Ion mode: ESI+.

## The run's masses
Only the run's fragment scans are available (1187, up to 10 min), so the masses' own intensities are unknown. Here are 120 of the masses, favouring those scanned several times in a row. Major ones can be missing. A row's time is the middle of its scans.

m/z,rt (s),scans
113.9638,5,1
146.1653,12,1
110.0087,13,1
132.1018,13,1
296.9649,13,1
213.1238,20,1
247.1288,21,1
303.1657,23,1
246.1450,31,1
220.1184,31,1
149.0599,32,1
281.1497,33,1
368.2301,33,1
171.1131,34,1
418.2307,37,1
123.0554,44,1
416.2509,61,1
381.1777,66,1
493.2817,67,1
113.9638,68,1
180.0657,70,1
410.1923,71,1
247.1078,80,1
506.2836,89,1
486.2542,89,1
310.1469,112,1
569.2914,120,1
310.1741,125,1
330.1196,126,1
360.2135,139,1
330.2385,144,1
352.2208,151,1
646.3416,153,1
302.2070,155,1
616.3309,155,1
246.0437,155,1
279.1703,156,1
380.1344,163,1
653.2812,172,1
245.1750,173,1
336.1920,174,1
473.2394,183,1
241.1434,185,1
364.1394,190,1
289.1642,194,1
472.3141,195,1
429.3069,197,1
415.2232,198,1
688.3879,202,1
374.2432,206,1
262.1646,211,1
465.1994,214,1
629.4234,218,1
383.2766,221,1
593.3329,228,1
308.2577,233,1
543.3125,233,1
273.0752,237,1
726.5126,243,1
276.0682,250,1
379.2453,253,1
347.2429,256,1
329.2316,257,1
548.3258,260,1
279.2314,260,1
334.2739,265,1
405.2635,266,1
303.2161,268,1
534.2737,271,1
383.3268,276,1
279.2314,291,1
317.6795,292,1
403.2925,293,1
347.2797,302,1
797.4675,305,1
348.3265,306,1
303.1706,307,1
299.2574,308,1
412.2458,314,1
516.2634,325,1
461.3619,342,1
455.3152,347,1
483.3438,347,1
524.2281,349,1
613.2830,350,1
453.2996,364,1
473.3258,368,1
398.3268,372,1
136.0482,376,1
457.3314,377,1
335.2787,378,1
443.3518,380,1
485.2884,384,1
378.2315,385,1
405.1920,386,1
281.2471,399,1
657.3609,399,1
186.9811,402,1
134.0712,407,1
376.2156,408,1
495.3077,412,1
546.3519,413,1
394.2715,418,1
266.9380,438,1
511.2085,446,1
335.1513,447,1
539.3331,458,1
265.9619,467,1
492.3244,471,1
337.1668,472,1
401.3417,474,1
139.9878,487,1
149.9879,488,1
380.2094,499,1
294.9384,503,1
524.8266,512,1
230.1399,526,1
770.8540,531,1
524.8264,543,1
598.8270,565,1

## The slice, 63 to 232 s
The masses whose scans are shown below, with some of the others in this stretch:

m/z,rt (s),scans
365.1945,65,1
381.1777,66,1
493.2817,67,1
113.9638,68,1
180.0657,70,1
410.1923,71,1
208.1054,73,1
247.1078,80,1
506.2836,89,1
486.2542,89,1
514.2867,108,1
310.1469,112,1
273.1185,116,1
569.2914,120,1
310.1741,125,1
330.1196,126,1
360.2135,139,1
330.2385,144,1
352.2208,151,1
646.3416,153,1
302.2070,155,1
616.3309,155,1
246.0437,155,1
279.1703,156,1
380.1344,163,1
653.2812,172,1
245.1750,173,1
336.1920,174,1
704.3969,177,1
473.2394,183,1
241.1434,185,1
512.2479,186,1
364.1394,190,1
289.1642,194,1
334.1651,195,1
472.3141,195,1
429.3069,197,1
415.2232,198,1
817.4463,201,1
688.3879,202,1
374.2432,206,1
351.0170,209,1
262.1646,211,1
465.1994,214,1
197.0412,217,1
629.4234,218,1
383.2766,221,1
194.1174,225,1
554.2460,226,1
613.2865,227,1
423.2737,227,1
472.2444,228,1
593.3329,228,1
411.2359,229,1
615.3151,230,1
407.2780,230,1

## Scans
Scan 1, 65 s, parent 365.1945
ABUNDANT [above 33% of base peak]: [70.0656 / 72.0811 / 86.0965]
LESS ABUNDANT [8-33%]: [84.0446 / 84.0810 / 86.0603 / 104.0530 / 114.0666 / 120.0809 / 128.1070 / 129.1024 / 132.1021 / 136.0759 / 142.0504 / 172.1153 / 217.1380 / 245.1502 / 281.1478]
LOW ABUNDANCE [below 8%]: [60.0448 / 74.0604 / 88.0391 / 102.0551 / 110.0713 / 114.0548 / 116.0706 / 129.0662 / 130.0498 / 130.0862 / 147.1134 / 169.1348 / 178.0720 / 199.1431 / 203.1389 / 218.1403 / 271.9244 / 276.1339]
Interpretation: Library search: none. Formula: undetermined. Low-mass fragments fit 142.0504 C6H8NO3+, 136.0759 C8H10NO+, 132.1021 C6H14NO2+, 130.0498 C5H8NO3+, 120.0809 C8H10N+, 102.0551 C4H8NO2+, 86.0965 C5H12N+, 86.0603 C4H8NO+, 84.0810 C5H10N+, 84.0446 C4H6NO+, 74.0604 C3H8NO+, 72.0811 C4H10N+, 70.0656 C4H8N+, 60.0448 C2H6NO+. Commonly read as 136.0759 (tyrosine immonium), 120.0809 (phenylalanine immonium), 86.0965 (leucine or isoleucine immonium), though other structures fit.

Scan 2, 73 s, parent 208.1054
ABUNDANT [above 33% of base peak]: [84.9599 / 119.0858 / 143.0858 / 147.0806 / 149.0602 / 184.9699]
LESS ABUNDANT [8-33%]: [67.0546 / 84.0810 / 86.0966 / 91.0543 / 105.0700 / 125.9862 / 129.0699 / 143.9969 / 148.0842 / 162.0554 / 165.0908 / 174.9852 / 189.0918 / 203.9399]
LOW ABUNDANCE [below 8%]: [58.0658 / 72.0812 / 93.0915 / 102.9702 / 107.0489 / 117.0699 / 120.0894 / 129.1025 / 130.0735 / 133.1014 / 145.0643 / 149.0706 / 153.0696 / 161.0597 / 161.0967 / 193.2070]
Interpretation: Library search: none. Formula: undetermined. Low-mass fragments fit 86.0966 C5H12N+, 84.0810 C5H10N+, 67.0546 C5H7+, 58.0658 C3H8N+. Commonly read as 84.0810 (lysine or pipecolate immonium), though other structures fit.

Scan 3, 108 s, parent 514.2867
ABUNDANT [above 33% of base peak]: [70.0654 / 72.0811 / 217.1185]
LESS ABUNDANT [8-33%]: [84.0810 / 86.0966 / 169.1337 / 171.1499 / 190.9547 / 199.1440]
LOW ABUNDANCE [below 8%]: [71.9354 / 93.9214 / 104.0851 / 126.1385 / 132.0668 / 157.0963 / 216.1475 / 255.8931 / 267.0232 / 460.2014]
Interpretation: Ion C23H40N5O8+, likely [M+H]+ of C23H39N5O8; structure open. A better scan would help confirm this. (p = 0.87).
Peak assignments: m/z 217.1185 C9H17N2O4+ | m/z 199.1440 C10H19N2O2+ | m/z 171.1499 C9H19N2O+ | m/z 169.1337 C9H17N2O+ | m/z 86.0966 C5H12N+ | m/z 84.0810 C5H10N+ | m/z 72.0811 C4H10N+ | m/z 70.0654 C4H8N+

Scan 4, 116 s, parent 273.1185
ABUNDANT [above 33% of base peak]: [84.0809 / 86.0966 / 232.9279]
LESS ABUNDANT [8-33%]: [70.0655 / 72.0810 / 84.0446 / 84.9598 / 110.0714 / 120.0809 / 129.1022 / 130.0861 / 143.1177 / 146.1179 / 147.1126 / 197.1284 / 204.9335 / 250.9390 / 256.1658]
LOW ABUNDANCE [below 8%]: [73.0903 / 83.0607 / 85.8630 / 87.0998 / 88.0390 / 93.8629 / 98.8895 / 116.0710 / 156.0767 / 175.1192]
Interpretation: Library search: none. Formula: undetermined. Low-mass fragments fit 156.0767 C6H10N3O2+, 147.1126 C6H15N2O2+, 146.1179 C7H16NO2+, 120.0809 C8H10N+, 116.0710 C5H10NO2+, 88.0390 C3H6NO2+, 86.0966 C5H12N+, 84.0809 C5H10N+, 84.0446 C4H6NO+, 83.0607 C4H7N2+, 72.0810 C4H10N+, 70.0655 C4H8N+. Commonly read as 120.0809 (phenylalanine immonium), 86.0966 (leucine or isoleucine immonium), 84.0809 (lysine or pipecolate immonium), though other structures fit.

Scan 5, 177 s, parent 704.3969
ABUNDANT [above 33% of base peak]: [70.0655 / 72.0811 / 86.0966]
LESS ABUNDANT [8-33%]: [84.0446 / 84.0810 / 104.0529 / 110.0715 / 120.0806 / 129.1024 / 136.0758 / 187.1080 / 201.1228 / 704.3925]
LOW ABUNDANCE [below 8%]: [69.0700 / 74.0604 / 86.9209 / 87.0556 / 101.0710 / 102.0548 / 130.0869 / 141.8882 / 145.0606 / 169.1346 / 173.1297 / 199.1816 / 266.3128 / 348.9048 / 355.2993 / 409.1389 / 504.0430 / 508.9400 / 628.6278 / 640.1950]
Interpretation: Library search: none. Formula: undetermined. Low-mass fragments fit 169.1346 C9H17N2O+, 145.0606 C5H9N2O3+, 130.0869 C6H12NO2+, 129.1024 C6H13N2O+, 120.0806 C8H10N+, 102.0548 C4H8NO2+, 101.0710 C4H9N2O+, 87.0556 C3H7N2O+, 86.0966 C5H12N+, 84.0810 C5H10N+, 84.0446 C4H6NO+, 74.0604 C3H8NO+, 72.0811 C4H10N+, 70.0655 C4H8N+, 69.0700 C5H9+. Commonly read as 86.0966 (leucine or isoleucine immonium), 70.0655 (proline immonium), though other structures fit.

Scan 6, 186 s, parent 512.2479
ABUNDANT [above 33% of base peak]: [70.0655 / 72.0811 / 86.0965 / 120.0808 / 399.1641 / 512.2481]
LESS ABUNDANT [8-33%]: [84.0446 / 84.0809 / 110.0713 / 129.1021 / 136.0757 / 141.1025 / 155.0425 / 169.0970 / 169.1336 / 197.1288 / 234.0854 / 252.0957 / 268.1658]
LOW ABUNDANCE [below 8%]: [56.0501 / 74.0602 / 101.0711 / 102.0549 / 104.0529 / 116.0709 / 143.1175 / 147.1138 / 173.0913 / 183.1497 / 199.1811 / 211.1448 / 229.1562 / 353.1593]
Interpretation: Tentative composition C24H35N5NaO6+. (p = 0.70).
Peak assignments: m/z 512.2481 C24H35N5NaO6+ precursor | m/z 399.1641 C18H24N4NaO5+ | m/z 268.1658 C13H22N3O3+ | m/z 252.0957 C9H15N3NaO4+ | m/z 234.0854 C9H13N3NaO3+ | m/z 197.1288 C10H17N2O2+ | m/z 183.1497 C10H19N2O+ | m/z 173.0913 C7H13N2O3+ | m/z 169.1336 C9H17N2O+ | m/z 169.0970 C8H13N2O2+ | m/z 155.0425 C4H8N2NaO3+ | m/z 141.1025 C7H13N2O+ | m/z 136.0757 C8H10NO+ | m/z 129.1021 C6H13N2O+ | m/z 120.0808 C8H10N+ | m/z 116.0709 C5H10NO2+ | m/z 110.0713 C5H8N3+ | m/z 102.0549 C4H8NO2+ | m/z 86.0965 C5H12N+ | m/z 84.0809 C5H10N+ | m/z 84.0446 C4H6NO+ | m/z 72.0811 C4H10N+ | m/z 70.0655 C4H8N+

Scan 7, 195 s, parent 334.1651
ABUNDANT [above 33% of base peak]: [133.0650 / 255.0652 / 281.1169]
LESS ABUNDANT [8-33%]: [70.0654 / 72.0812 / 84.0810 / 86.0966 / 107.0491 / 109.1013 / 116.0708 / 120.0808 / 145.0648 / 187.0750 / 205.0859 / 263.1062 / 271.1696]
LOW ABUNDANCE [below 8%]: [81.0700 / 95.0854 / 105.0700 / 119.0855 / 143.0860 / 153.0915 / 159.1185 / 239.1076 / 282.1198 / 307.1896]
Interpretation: Tentative composition C18H24NO5+. A better scan would help confirm this. (p = 0.89).
Peak assignments: m/z 281.1169 C18H17O3+ (loss of 2 H2O + NH3) | m/z 263.1062 C18H15O2+ | m/z 205.0859 C12H13O3+ | m/z 187.0750 C12H11O2+ | m/z 153.0915 C9H13O2+ | m/z 145.0648 C10H9O+ | m/z 133.0650 C9H9O+ | m/z 119.0855 C9H11+ | m/z 109.1013 C8H13+ | m/z 107.0491 C7H7O+ | m/z 105.0700 C8H9+ | m/z 95.0854 C7H11+

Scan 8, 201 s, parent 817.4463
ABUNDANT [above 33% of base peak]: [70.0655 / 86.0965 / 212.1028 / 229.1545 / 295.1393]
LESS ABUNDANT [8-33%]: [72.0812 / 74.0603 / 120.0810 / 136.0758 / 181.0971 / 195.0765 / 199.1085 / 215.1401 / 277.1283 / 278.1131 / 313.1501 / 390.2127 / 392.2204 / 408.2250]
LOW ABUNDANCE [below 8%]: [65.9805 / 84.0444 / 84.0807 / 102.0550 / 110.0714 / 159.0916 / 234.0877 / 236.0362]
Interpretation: Tentative composition C39H61N8O11+. (p = 0.56).
Peak assignments: m/z 278.1131 C13H16N3O4+ | m/z 234.0877 C11H12N3O3+ | m/z 229.1545 C11H21N2O3+ | m/z 215.1401 C10H19N2O3+ | m/z 212.1028 C9H14N3O3+ | m/z 199.1085 C9H15N2O3+ | m/z 195.0765 C9H11N2O3+ | m/z 181.0971 C9H13N2O2+ | m/z 159.0916 C10H11N2+ | m/z 136.0758 C8H10NO+ | m/z 120.0810 C8H10N+ | m/z 110.0714 C5H8N3+ | m/z 102.0550 C4H8NO2+ | m/z 86.0965 C5H12N+ | m/z 84.0807 C5H10N+ | m/z 84.0444 C4H6NO+ | m/z 74.0603 C3H8NO+ | m/z 72.0812 C4H10N+ | m/z 70.0655 C4H8N+

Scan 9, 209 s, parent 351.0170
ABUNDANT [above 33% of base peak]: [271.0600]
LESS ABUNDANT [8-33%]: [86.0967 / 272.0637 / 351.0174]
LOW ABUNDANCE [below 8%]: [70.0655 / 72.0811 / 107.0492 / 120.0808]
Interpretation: Ion C15H11O8S+, likely [M+H]+ of C15H10O8S; structure open. (p = 0.71).
Peak assignments: m/z 351.0174 C15H11O8S+ precursor | m/z 271.0600 C15H11O5+ (loss of SO3) | m/z 107.0492 C7H7O+

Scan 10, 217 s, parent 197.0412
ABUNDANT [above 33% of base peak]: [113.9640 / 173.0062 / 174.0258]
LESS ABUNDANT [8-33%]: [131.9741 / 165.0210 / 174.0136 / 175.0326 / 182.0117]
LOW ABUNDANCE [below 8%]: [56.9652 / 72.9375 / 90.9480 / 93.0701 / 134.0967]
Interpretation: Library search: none. Formula: undetermined.

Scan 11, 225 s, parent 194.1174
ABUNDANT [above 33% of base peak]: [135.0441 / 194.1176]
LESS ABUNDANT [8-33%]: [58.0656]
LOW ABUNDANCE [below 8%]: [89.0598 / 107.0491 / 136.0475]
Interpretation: Tentatively (4-carboxyphenyl)methyl-trimethylazanium, C[N+](C)(C)Cc1ccc(C(=O)O)cc1 (C11H16NO2, [M]+). (p = 0.58).
Possible structures for C11H16NO2 [M]+ (probability): (4-carboxyphenyl)methyl-trimethylazanium, C[N+](C)(C)Cc1ccc(C(=O)O)cc1 (0.58) | (3-carboxyphenyl)methyl-trimethylazanium, C[N+](C)(C)Cc1cccc(C(=O)O)c1 (0.06) | something else (0.36)
Peak assignments: m/z 194.1176 C11H16NO2+ precursor | m/z 135.0441 C8H7O2+ (loss of C3H9N) | m/z 107.0491 C7H7O+ (loss of C4H9NO) | m/z 58.0656 C3H8N+

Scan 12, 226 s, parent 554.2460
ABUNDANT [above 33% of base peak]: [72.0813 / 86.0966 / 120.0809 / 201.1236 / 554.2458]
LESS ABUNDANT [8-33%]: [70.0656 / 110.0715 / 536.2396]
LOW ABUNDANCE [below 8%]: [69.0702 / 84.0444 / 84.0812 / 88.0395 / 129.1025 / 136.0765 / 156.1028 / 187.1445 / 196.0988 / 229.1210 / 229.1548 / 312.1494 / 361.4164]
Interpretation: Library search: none. Formula: undetermined. Low-mass fragments fit 156.1028 C8H14NO2+, 136.0765 C8H10NO+, 129.1025 C6H13N2O+, 120.0809 C8H10N+, 86.0966 C5H12N+, 84.0444 C4H6NO+, 72.0813 C4H10N+, 70.0656 C4H8N+. Commonly read as 120.0809 (phenylalanine immonium), 86.0966 (leucine or isoleucine immonium), 70.0656 (proline immonium), though other structures fit.

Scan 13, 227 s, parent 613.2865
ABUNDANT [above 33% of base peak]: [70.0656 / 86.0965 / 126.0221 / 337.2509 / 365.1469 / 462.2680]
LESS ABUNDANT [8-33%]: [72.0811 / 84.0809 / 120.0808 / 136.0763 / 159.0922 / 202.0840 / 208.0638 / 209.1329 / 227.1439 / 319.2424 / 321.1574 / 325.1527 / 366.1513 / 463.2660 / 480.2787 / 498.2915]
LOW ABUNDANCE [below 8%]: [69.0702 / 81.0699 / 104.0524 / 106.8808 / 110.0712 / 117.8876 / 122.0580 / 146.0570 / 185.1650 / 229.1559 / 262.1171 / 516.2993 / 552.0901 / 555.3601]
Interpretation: Tentatively 3-Sulfocholyltaurine, CC(CCC(=O)NCCS(=O)(=O)O)C1CCC2C3C(O)CC4CC(OS(=O)(=O)O)CCC4(C)C3CC(O)C12C or a related isomer (C26H45NO10S2, [M+NH4]+). (p = 0.51). Likely class: Steroids and steroid derivatives.
Possible structures for C26H45NO10S2 [M+NH4]+ (probability): 3-Sulfocholyltaurine, CC(CCC(=O)NCCS(=O)(=O)O)C1CCC2C3C(O)CC4CC(OS(=O)(=O)O)CCC4(C)C3CC(O)C12C (0.39) | CC(CCC(=O)NCCS(=O)(=O)O)C1CCC2C3C(OS(=O)(=O)O)CC4CC(O)CCC4(C)C3CC(O)C12C (0.04) | something else (0.57)
Peak assignments: m/z 516.2993 C26H46NO7S+ (loss of H3NO3S) | m/z 498.2915 C23H48NO6S2+ | m/z 480.2787 C22H42NO10+ | m/z 462.2680 C22H40NO9+ | m/z 365.1469 C16H29O5S2+ | m/z 337.2509 C16H37N2O3S+ | m/z 229.1559 C11H21N2O3+ | m/z 227.1439 C16H19O+ | m/z 208.0638 C7H14NO4S+ | m/z 185.1650 C10H21N2O+ | m/z 159.0922 C10H11N2+ | m/z 136.0763 C8H10NO+ | m/z 126.0221 C2H8NO3S+ | m/z 120.0808 C8H10N+ | m/z 104.0524 C4H10NS+ | m/z 86.0965 C5H12N+ | m/z 84.0809 C5H10N+ | m/z 81.0699 C6H9+ | m/z 72.0811 C4H10N+ | m/z 70.0656 C4H8N+ | m/z 69.0702 C5H9+

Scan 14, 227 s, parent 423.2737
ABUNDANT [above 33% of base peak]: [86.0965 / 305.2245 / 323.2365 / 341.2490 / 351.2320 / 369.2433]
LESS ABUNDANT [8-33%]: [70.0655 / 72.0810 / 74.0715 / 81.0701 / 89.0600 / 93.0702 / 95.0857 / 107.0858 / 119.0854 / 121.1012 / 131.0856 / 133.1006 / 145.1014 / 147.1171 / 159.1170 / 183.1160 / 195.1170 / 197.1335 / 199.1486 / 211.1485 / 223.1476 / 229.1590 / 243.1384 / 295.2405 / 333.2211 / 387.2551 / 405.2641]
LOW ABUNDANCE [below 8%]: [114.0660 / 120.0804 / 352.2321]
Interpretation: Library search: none. Formula: undetermined. Neutral losses: H2O to 405.2641, 3 H2O to 369.2433. Low-mass fragments fit 159.1170 C12H15+, 147.1171 C11H15+, 145.1014 C11H13+, 133.1006 C10H13+, 131.0856 C10H11+, 121.1012 C9H13+, 120.0804 C8H10N+, 119.0854 C9H11+, 114.0660 C4H8N3O+, 107.0858 C8H11+, 95.0857 C7H11+, 93.0702 C7H9+, 89.0600 C4H9O2+, 86.0965 C5H12N+, 81.0701 C6H9+, 74.0715 C2H8N3+, 72.0810 C4H10N+, 70.0655 C4H8N+. Commonly read as 86.0965 (leucine or isoleucine immonium), 70.0655 (proline immonium), though other structures fit.

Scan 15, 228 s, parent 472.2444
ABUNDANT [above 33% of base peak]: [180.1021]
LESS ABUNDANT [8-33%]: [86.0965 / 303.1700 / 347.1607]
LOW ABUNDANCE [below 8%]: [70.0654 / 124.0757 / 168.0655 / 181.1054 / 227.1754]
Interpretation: Tentative composition C25H34N3O6+. This ion alone may not settle the call. (p = 0.80).
Peak assignments: m/z 347.1607 C18H23N2O5+ | m/z 303.1700 C17H23N2O3+ | m/z 180.1021 C10H14NO2+ | m/z 168.0655 C8H10NO3+ | m/z 124.0757 C7H10NO+ | m/z 86.0965 C5H12N+ | m/z 70.0654 C4H8N+

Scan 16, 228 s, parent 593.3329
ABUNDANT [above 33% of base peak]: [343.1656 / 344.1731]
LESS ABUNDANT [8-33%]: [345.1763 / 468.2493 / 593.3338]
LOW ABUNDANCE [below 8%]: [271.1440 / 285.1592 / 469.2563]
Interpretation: Ion C33H45N4O6+, likely [M+H]+ of C33H44N4O6; structure open. (p = 0.74). Likely class: Tetrapyrroles and derivatives.
Possible structures for C33H44N4O6 [M+H]+ (probability): CCC1=C(C)C(Cc2[nH]c(C=C3N=C(CC4NC(=O)C(C)C4CC)C(C)=C3CCC(=O)O)c(CCC(=O)O)c2C)NC1=O (in silico) (0.16) | something else (0.84)
Peak assignments: m/z 593.3338 C33H45N4O6+ precursor | m/z 468.2493 C26H34N3O5+ | m/z 344.1731 C19H24N2O4+• | m/z 343.1656 C19H23N2O4+ | m/z 285.1592 C17H21N2O2+

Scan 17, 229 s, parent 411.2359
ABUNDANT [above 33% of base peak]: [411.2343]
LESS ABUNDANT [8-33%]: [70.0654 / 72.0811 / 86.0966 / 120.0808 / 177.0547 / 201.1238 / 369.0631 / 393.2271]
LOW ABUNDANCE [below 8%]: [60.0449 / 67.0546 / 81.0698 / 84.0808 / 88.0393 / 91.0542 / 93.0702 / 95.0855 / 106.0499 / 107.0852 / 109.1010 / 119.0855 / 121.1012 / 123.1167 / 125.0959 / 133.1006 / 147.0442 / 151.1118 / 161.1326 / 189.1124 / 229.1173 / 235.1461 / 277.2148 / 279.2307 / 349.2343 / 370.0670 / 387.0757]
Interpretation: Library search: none. Formula: undetermined. Neutral losses: H2O to 393.2271. Low-mass fragments fit 161.1326 C12H17+, 133.1006 C10H13+, 123.1167 C9H15+, 121.1012 C9H13+, 120.0808 C8H10N+, 119.0855 C9H11+, 109.1010 C8H13+, 107.0852 C8H11+, 106.0499 C3H8NO3+, 95.0855 C7H11+, 93.0702 C7H9+, 91.0542 C7H7+, 88.0393 C3H6NO2+, 86.0966 C5H12N+, 84.0808 C5H10N+, 81.0698 C6H9+, 72.0811 C4H10N+, 70.0654 C4H8N+, 67.0546 C5H7+, 60.0449 C2H6NO+. Commonly read as 120.0808 (phenylalanine immonium), 86.0966 (leucine or isoleucine immonium), 70.0654 (proline immonium), though other structures fit.

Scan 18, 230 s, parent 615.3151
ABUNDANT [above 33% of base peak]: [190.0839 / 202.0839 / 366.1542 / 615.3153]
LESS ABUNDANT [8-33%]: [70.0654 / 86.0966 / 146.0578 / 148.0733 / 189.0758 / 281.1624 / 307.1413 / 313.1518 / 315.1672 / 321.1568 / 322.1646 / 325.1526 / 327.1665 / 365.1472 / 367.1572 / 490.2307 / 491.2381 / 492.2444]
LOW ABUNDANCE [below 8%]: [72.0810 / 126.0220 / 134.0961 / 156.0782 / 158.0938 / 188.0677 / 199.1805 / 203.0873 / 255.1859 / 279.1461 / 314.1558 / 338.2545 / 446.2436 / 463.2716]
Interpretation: Appears at about the same time as scan 16, and the two masses fit one molecule, C33H44N4O6, as [M+H]+ there and [M+Na]+ here. Tentatively Urobilinogen, CCC1=C(C)C(Cc2[nH]c(Cc3[nH]c(CC4NC(=O)C(C)=C4CC)c(C)c3CCC(=O)O)c(CCC(=O)O)c2C)NC1=O (C33H44N4O6, [M+Na]+). (p = 0.64). Likely class: Tetrapyrroles and derivatives.
Possible structures for C33H44N4O6 [M+Na]+ (probability): Urobilinogen, CCC1=C(C)C(Cc2[nH]c(Cc3[nH]c(CC4NC(=O)C(C)=C4CC)c(C)c3CCC(=O)O)c(CCC(=O)O)c2C)NC1=O (0.64) | CCC1=C(C)C(Cc2[nH]c(Cc3[nH]c(CC4NC(=O)C(CC)=C4C)c(C)c3CCC(=O)O)c(CCC(=O)O)c2C)NC1=O (0.04) | something else (0.32)
Peak assignments: m/z 615.3153 C33H44N4NaO6+ precursor | m/z 491.2381 C26H34N3NaO5+• | m/z 490.2307 C26H33N3NaO5+ | m/z 255.1859 C17H23N2+ | m/z 202.0839 C10H13NNaO2+ | m/z 190.0839 C9H13NNaO2+ | m/z 148.0733 C7H11NNaO+ | m/z 146.0578 C7H9NNaO+ | m/z 86.0966 C5H12N+ | m/z 72.0810 C4H10N+ | m/z 70.0654 C4H8N+

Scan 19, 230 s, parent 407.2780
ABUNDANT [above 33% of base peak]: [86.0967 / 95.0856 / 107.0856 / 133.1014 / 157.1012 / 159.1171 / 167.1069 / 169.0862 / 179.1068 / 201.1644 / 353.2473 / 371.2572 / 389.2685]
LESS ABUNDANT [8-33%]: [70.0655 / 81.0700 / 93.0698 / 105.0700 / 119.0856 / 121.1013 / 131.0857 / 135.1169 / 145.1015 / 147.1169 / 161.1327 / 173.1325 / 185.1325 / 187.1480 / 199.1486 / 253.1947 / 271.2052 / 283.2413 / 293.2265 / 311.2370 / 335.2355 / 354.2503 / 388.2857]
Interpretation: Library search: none. Formula: undetermined. Neutral losses: H2O to 389.2685, 2 H2O to 371.2572, 3 H2O to 353.2473. Low-mass fragments fit 173.1325 C13H17+, 161.1327 C12H17+, 159.1171 C12H15+, 157.1012 C12H13+, 147.1169 C11H15+, 145.1015 C11H13+, 135.1169 C10H15+, 133.1014 C10H13+, 131.0857 C10H11+, 121.1013 C9H13+, 119.0856 C9H11+, 107.0856 C8H11+, 105.0700 C8H9+, 95.0856 C7H11+, 93.0698 C7H9+, 86.0967 C5H12N+, 81.0700 C6H9+, 70.0655 C4H8N+. Commonly read as 86.0967 (leucine or isoleucine immonium), 70.0655 (proline immonium), though other structures fit.

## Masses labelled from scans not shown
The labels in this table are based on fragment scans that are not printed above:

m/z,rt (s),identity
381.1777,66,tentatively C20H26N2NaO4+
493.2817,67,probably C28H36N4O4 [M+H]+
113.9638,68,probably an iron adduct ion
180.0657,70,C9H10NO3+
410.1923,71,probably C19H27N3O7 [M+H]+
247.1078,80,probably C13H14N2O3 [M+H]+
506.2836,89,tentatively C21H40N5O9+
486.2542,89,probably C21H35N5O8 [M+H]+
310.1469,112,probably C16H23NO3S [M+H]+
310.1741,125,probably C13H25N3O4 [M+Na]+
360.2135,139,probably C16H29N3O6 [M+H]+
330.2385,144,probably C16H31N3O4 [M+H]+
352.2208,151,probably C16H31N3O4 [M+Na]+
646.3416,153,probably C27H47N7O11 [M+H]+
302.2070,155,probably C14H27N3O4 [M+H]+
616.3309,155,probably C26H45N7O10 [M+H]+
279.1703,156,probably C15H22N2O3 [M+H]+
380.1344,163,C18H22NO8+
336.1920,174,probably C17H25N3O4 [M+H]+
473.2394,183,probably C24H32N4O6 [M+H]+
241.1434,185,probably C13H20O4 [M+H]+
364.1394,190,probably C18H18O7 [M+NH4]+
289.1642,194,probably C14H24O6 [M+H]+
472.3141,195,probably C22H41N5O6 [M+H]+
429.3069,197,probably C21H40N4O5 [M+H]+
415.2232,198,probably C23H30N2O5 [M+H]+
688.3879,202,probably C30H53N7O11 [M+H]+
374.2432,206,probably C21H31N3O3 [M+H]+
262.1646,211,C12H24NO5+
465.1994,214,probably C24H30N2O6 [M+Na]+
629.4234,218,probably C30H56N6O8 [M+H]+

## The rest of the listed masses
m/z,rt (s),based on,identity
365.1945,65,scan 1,unassigned
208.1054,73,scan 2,unassigned
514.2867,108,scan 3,probably C23H39N5O8 [M+H]+
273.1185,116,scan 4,unassigned
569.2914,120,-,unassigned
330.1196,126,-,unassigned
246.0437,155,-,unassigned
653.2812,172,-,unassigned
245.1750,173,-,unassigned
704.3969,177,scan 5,unassigned
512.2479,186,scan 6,tentatively C24H35N5NaO6+
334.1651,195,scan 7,tentatively C18H24NO5+
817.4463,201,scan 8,tentatively C39H61N8O11+
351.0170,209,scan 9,probably C15H10O8S [M+H]+
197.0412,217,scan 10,unassigned
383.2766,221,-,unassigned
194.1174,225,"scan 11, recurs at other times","tentatively (4-carboxyphenyl)methyl-trimethylazanium, C11H16NO2 [M]+, usually a lab contaminant (perhaps background, or a peak's tail)"
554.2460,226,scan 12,unassigned
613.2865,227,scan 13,"tentatively 3-Sulfocholyltaurine or an isomer, C26H45NO10S2 [M+NH4]+"
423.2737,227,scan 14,unassigned
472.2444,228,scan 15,tentatively C25H34N3O6+
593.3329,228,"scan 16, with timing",probably [M+H]+ of the molecule that gives 615.3151 (tentatively Urobilinogen)
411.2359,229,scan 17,unassigned
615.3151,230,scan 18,"tentatively Urobilinogen, C33H44N4O6 [M+Na]+"
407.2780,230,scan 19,unassigned

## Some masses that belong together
- At 230 s, 2 masses probably come from one molecule, tentatively Urobilinogen (C33H44N4O6): 615.3151 [M+Na]+ and 593.3329 [M+H]+.